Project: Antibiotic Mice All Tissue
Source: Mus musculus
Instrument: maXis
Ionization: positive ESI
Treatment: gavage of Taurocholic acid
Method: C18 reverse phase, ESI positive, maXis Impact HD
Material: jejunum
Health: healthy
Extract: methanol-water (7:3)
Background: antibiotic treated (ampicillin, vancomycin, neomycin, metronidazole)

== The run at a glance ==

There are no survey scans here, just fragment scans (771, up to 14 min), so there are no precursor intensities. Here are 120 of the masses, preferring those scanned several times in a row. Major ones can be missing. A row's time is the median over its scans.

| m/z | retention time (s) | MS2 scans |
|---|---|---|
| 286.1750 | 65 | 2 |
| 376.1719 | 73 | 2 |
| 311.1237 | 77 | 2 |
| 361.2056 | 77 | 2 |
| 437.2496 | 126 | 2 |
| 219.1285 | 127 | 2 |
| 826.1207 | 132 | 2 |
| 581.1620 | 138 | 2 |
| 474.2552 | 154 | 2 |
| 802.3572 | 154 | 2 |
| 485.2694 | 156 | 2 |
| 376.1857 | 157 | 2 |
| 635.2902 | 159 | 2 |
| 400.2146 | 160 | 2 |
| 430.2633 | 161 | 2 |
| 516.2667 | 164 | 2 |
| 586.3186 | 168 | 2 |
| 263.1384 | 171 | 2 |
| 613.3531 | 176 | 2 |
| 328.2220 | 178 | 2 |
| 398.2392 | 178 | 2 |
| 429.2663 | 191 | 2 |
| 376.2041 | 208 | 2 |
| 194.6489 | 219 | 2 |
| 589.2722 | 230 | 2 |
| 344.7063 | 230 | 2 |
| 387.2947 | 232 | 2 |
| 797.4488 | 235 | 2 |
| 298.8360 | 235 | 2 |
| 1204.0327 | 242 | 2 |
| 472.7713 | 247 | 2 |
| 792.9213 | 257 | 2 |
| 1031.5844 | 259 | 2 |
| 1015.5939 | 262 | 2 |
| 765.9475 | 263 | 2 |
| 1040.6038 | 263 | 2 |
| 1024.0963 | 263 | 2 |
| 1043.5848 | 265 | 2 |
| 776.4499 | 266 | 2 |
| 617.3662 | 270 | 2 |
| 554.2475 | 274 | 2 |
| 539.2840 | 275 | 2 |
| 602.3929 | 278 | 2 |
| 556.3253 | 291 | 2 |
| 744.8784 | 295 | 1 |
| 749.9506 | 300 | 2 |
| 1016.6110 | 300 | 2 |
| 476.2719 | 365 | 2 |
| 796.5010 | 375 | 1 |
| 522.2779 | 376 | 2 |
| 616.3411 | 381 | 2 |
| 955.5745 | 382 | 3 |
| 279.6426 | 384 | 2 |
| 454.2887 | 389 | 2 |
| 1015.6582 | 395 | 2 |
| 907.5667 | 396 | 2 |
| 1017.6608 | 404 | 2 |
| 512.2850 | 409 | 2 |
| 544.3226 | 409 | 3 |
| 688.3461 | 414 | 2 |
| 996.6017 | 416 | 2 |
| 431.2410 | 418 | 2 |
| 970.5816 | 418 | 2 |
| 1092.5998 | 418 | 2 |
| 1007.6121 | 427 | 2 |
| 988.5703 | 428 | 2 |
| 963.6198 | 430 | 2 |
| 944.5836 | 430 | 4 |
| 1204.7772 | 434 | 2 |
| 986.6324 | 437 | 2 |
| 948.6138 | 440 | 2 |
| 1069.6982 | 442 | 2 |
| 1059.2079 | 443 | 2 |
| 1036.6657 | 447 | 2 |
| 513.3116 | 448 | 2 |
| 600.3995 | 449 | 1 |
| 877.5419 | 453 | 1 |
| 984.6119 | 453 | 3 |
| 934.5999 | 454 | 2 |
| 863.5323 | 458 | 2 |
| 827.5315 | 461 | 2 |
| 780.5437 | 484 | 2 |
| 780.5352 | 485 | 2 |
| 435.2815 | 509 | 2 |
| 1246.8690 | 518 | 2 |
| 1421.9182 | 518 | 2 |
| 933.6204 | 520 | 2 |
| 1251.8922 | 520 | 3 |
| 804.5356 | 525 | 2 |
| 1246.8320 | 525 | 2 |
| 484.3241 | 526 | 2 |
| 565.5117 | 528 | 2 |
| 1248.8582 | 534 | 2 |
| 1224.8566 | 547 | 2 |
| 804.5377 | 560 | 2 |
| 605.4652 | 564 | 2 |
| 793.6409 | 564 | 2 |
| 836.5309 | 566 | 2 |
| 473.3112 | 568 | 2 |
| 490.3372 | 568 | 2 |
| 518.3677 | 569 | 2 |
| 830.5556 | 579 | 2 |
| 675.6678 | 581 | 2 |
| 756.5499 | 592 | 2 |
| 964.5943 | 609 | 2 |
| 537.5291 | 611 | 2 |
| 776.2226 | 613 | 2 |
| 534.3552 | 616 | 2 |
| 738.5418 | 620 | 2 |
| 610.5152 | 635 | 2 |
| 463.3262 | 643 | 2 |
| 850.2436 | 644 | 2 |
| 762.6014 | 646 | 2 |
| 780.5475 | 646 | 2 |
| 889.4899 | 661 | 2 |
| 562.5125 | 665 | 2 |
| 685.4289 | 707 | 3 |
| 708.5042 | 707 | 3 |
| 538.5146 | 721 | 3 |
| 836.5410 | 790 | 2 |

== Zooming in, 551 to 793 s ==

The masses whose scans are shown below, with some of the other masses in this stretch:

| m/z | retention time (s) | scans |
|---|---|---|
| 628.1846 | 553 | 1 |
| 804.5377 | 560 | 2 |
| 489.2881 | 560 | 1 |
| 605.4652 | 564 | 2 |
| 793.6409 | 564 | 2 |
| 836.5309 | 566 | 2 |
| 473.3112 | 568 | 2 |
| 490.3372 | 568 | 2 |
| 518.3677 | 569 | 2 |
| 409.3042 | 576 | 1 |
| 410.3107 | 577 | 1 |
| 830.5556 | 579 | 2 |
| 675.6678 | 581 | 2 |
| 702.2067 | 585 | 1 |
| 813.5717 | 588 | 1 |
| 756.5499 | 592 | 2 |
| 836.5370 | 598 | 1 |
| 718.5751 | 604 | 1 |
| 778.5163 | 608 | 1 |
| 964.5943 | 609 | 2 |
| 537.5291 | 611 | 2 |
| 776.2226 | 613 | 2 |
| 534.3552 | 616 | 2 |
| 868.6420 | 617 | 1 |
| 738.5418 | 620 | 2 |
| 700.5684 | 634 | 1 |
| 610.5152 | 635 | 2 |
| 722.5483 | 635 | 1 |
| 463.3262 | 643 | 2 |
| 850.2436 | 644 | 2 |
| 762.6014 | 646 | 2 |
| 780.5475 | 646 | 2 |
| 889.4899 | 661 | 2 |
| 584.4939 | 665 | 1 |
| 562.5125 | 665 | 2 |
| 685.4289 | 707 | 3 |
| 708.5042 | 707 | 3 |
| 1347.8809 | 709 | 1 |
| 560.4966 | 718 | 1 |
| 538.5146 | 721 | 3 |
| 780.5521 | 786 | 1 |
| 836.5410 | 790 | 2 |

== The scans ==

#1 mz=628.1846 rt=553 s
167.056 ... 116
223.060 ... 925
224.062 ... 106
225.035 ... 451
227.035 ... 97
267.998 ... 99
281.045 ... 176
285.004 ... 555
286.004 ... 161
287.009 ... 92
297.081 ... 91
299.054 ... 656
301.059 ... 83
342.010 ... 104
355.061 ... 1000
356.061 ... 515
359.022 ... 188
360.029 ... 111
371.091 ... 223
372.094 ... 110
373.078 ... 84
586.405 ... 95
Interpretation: Ion formula C27H34NO16+; adduct and structure open.
Peaks: 167.056 = C8H9NO3+•; 223.060 = C11H11O5+; 227.035 = C13H7O4+; 281.045 = C16H9O5+; 297.081 = C10H17O10+; 299.054 = C16H11O6+; 342.010 = C12H8NO11+; 356.061 = C14H14NO10+; 359.022 = C13H11O12+; 360.029 = C13H12O12+•

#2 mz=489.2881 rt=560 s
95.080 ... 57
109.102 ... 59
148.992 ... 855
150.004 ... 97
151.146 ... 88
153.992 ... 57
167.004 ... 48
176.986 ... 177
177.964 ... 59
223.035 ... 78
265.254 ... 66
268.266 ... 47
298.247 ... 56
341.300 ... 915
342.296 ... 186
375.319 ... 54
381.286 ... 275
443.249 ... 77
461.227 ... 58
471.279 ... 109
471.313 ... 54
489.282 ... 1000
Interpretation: Neutral losses: H2O to 471.279. By mass alone: 109.102 C8H13+.

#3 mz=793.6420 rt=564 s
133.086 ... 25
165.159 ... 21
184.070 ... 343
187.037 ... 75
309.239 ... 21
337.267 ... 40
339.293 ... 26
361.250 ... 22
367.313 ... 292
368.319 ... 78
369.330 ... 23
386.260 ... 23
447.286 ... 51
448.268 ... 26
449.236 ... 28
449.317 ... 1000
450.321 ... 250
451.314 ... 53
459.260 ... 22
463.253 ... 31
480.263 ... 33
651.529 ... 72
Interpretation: Best ion formula, uncertain: C43H90N2O8P+.

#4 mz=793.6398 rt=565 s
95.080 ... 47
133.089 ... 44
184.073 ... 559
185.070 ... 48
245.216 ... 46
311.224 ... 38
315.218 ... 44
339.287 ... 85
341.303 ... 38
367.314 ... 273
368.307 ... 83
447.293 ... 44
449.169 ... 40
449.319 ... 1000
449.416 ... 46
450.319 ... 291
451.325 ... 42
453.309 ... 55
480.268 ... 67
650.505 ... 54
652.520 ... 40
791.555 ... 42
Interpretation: Best ion formula, uncertain: C43H90N2O8P+.

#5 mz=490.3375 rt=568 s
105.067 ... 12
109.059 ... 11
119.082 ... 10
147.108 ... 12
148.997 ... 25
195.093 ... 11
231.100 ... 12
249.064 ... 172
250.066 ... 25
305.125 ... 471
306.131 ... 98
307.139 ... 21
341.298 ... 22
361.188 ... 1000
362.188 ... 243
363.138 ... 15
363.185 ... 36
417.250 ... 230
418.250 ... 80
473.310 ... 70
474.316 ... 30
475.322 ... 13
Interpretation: Not annotated.

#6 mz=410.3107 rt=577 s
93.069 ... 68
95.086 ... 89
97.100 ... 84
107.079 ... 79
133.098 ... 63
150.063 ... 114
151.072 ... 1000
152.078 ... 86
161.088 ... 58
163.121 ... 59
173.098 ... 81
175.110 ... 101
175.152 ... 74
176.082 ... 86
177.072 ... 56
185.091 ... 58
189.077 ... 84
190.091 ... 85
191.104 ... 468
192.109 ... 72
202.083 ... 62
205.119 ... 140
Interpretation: By mass alone: 97.100 C7H13+, 95.086 C7H11+.

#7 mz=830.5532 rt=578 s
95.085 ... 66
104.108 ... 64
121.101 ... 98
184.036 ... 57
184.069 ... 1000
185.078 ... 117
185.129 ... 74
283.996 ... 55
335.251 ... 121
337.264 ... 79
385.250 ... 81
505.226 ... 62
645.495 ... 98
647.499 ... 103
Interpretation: Best ion formula, uncertain: C44H81NO11P+.

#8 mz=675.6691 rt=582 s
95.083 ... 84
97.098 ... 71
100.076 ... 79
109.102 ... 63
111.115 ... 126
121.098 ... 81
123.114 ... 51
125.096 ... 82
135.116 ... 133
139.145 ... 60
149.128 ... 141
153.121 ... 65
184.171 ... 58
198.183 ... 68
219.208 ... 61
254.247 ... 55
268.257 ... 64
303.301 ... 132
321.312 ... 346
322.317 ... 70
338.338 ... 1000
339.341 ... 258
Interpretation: Best ion formula, uncertain: C44H87N2O2+. A better scan would help confirm this. Much of the strong signal is not assigned to this ion.

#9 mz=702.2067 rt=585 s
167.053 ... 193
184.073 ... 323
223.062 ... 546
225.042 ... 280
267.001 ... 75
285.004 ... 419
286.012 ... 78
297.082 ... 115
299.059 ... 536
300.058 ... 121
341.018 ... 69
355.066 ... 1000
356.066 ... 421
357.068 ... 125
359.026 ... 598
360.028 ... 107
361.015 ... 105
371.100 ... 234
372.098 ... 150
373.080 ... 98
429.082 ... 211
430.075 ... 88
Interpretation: Likely siloxane background ion.

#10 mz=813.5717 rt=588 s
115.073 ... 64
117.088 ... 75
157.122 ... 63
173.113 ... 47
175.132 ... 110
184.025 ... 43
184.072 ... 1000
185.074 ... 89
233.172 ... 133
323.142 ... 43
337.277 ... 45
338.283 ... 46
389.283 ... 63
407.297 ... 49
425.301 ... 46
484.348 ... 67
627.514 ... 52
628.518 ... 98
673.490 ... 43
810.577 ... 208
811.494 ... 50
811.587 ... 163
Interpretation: C44H82N2O9P+; most likely C44H78NO9P as [M+NH4]+. No structure assigned.
Peaks: 157.122 = C9H17O2+; 175.132 = C9H19O3+; 184.025 = C7H6NO5+; 184.072 = C5H15NO4P+

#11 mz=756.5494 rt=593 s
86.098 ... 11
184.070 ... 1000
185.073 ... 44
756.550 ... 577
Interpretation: Ion formula C42H79NO8P+; adduct and structure open. A better scan would help confirm this.

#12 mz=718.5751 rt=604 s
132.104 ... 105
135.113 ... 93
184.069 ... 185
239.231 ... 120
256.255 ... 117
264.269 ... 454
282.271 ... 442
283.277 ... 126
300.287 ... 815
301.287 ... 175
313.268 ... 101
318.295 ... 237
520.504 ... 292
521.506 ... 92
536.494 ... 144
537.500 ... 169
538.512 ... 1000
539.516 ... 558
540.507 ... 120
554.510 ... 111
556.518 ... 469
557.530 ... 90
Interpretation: C40H80NO9+; most likely C40H79NO9 as [M+H]+. No structure assigned. Class: Fatty Acyls.
Peaks: 264.269 = C18H34N+; 301.287 = C22H37+; 520.504 = C34H66NO2+ (loss of C6H14O7); 536.494 = C38H64O+•; 537.500 = C38H65O+; 538.512 = C38H66O+•; 539.516 = C38H67O+; 554.510 = C34H68NO4+ (loss of C6H12O5); 556.518 = C38H68O2+•; 557.530 = C38H69O2+

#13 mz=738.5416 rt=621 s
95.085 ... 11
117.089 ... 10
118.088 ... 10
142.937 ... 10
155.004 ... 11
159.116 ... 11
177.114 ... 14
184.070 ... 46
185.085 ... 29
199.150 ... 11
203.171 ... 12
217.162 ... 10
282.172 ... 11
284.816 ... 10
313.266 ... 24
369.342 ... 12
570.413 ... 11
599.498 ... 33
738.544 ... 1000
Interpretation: By mass alone: 159.116 C12H15+, 95.085 C7H11+.

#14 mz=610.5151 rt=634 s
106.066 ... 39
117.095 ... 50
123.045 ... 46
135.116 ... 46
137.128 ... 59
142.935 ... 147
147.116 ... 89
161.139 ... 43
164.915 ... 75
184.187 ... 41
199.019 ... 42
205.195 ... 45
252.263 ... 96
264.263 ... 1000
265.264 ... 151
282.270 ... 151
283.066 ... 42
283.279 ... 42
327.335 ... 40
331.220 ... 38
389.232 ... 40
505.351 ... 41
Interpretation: Best ion formula, uncertain: C40H68NO3+. A better scan would help confirm this. Much of the strong signal is not assigned to this ion.

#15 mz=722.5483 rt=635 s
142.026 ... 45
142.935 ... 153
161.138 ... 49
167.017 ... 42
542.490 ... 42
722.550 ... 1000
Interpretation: Best ion formula, uncertain: C40H77NNaO8+. Another ion of the same compound would help confirm this.

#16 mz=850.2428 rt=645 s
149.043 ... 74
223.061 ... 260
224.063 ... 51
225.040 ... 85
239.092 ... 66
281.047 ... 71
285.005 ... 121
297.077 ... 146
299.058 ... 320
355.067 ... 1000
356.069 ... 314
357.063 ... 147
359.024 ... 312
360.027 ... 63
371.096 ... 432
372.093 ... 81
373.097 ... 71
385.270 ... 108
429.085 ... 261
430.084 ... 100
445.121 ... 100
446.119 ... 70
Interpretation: Likely siloxane background ion.

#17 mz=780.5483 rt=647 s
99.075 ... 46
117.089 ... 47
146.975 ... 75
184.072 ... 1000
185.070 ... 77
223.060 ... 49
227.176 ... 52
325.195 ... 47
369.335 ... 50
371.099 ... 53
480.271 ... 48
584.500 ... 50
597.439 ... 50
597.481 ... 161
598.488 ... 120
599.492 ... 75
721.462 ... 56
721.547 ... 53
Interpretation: Level 3: PC 36:5 | C44H78NO8P | [M+H]+.
Peaks: 184.072 = C5H15NO4P+; 223.060 = C11H11O5+; 325.195 = C25H25+; 369.335 = C23H45O3+; 480.271 = C22H43NO8P+; 584.500 = C38H66NO3+ (loss of C6H13O5P)

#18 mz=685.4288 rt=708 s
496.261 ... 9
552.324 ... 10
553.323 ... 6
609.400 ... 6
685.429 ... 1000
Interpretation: Best ion formula, uncertain: C42H63NaO4P+. Another ion of the same compound would help confirm this.

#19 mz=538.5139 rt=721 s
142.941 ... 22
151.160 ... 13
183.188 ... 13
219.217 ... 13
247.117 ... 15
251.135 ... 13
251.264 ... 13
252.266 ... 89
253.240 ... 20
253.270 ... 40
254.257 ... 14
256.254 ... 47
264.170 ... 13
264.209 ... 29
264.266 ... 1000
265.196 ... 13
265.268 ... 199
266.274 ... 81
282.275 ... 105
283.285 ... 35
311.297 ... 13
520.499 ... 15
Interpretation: Likely the lipid Cer 34:1;O2 (C34H67NO3, [M+H]+). A better scan would help confirm this.
Peaks: 264.266 = C18H34N+

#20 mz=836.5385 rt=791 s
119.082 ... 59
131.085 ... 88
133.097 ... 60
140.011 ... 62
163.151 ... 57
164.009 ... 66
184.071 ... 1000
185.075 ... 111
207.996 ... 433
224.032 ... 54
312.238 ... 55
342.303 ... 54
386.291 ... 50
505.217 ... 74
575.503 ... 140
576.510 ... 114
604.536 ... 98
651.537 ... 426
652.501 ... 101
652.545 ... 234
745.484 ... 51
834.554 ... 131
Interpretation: Level 3: PS 40:6 | C46H78NO10P | [M+H]+. Only the total of carbons and double bonds is known.
Peaks: 131.085 = C10H11+; 140.011 = C2H7NO4P+; 164.009 = C4H7NO4P+; 386.291 = C21H40NO5+; 505.217 = C23H38O10P+; 575.503 = C37H67O4+

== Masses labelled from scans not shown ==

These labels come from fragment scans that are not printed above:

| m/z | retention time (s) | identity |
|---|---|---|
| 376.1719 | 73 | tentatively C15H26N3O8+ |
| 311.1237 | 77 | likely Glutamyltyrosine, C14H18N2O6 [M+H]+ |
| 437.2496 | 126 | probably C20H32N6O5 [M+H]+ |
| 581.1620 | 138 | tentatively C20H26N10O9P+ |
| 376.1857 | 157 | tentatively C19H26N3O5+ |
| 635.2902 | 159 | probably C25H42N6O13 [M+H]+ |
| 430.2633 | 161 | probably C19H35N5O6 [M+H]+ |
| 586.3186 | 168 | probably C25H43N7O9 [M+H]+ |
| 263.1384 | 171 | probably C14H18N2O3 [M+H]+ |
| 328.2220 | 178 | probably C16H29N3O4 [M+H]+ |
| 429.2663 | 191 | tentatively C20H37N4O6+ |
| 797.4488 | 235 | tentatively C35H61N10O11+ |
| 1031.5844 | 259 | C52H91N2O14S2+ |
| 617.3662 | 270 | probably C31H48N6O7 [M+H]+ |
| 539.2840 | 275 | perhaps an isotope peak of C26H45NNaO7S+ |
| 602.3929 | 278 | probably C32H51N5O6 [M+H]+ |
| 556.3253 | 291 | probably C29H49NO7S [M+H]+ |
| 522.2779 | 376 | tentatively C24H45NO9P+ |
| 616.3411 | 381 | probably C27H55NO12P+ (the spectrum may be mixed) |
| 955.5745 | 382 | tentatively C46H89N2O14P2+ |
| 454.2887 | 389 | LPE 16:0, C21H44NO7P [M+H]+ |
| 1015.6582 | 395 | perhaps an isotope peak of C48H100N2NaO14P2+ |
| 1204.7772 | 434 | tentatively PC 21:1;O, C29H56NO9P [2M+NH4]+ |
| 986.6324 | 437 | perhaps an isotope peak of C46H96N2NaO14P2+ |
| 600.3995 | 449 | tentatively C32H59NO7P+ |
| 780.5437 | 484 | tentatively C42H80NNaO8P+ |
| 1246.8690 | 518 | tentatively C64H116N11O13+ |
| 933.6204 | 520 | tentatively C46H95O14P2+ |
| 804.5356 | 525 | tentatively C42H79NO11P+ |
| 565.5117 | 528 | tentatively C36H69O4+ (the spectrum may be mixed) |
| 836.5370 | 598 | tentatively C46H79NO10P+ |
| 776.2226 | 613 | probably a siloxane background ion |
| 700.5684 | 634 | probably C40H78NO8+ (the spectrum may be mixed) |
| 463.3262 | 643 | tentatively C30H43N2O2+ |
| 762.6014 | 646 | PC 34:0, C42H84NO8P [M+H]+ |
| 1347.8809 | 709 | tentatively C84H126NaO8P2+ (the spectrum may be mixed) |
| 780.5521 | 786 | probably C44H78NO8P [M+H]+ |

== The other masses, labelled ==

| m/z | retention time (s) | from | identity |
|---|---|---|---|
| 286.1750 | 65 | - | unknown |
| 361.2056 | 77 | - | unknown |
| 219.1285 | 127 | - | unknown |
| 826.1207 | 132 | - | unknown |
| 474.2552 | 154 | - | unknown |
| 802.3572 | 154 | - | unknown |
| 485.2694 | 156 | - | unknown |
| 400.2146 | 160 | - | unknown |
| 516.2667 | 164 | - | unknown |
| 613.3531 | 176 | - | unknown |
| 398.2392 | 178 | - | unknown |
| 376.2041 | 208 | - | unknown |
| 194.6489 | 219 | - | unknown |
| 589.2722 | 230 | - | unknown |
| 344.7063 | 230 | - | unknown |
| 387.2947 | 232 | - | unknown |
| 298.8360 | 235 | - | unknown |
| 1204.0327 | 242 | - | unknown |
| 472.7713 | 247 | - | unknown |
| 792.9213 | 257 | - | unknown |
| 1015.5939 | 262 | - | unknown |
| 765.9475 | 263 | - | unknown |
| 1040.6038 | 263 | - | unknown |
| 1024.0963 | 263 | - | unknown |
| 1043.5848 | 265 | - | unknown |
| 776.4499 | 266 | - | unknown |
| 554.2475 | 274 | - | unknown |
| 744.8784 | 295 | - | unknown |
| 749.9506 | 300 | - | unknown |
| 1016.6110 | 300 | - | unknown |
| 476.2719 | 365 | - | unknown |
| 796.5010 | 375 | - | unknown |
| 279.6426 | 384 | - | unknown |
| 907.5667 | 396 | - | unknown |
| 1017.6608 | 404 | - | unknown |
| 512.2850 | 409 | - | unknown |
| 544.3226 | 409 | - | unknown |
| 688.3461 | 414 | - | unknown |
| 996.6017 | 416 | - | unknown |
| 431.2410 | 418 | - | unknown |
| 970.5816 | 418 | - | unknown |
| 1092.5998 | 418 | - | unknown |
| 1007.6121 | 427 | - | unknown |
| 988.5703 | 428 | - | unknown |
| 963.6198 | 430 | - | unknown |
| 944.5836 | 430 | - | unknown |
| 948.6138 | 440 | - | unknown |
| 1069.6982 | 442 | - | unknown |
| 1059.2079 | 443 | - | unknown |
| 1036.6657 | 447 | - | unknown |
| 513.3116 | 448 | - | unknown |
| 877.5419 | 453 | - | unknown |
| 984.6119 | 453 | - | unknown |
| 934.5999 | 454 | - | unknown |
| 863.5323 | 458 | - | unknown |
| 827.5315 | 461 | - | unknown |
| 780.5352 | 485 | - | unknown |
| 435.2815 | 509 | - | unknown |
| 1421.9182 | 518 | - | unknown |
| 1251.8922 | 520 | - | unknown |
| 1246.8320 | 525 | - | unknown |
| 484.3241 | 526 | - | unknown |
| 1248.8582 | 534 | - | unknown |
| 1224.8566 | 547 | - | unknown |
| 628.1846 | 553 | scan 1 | C27H34NO16+ |
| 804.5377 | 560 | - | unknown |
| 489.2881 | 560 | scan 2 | unknown |
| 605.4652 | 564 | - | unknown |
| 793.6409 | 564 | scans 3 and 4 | tentatively C43H90N2O8P+ |
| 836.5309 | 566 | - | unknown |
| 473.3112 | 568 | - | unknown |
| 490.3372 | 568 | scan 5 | unknown |
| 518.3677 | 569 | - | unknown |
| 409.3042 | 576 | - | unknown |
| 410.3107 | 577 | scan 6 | unknown |
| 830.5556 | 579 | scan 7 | tentatively C44H81NO11P+ |
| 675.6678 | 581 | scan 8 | tentatively C44H87N2O2+ (the spectrum may be mixed) |
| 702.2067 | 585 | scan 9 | probably a siloxane background ion |
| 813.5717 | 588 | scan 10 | probably C44H78NO9P [M+NH4]+ |
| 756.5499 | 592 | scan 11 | probably C42H79NO8P+ |
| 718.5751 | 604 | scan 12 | probably C40H79NO9 [M+H]+ |
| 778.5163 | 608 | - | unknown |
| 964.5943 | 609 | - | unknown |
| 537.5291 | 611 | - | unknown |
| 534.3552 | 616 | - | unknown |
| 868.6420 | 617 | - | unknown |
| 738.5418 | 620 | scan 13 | unknown |
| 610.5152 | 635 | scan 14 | tentatively C40H68NO3+ (the spectrum may be mixed) |
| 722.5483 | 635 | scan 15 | tentatively C40H77NNaO8+ |
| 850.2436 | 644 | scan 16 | probably a siloxane background ion |
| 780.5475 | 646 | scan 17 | PC 36:5, C44H78NO8P [M+H]+ |
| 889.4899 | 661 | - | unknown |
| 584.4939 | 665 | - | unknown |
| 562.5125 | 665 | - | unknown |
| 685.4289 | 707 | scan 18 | tentatively C42H63NaO4P+ |
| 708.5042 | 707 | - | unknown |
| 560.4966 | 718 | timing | probably [M+Na]+ of the molecule that gives 538.5146 (likely Cer 34:1;O2) |
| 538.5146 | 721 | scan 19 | likely Cer 34:1;O2, C34H67NO3 [M+H]+ |
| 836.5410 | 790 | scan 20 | PS 40:6, C46H78NO10P [M+H]+ |

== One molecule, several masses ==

- At 721 s, 2 masses probably come from one molecule, likely Cer 34:1;O2 (C34H67NO3): 538.5146 [M+H]+ and 560.4966 [M+Na]+.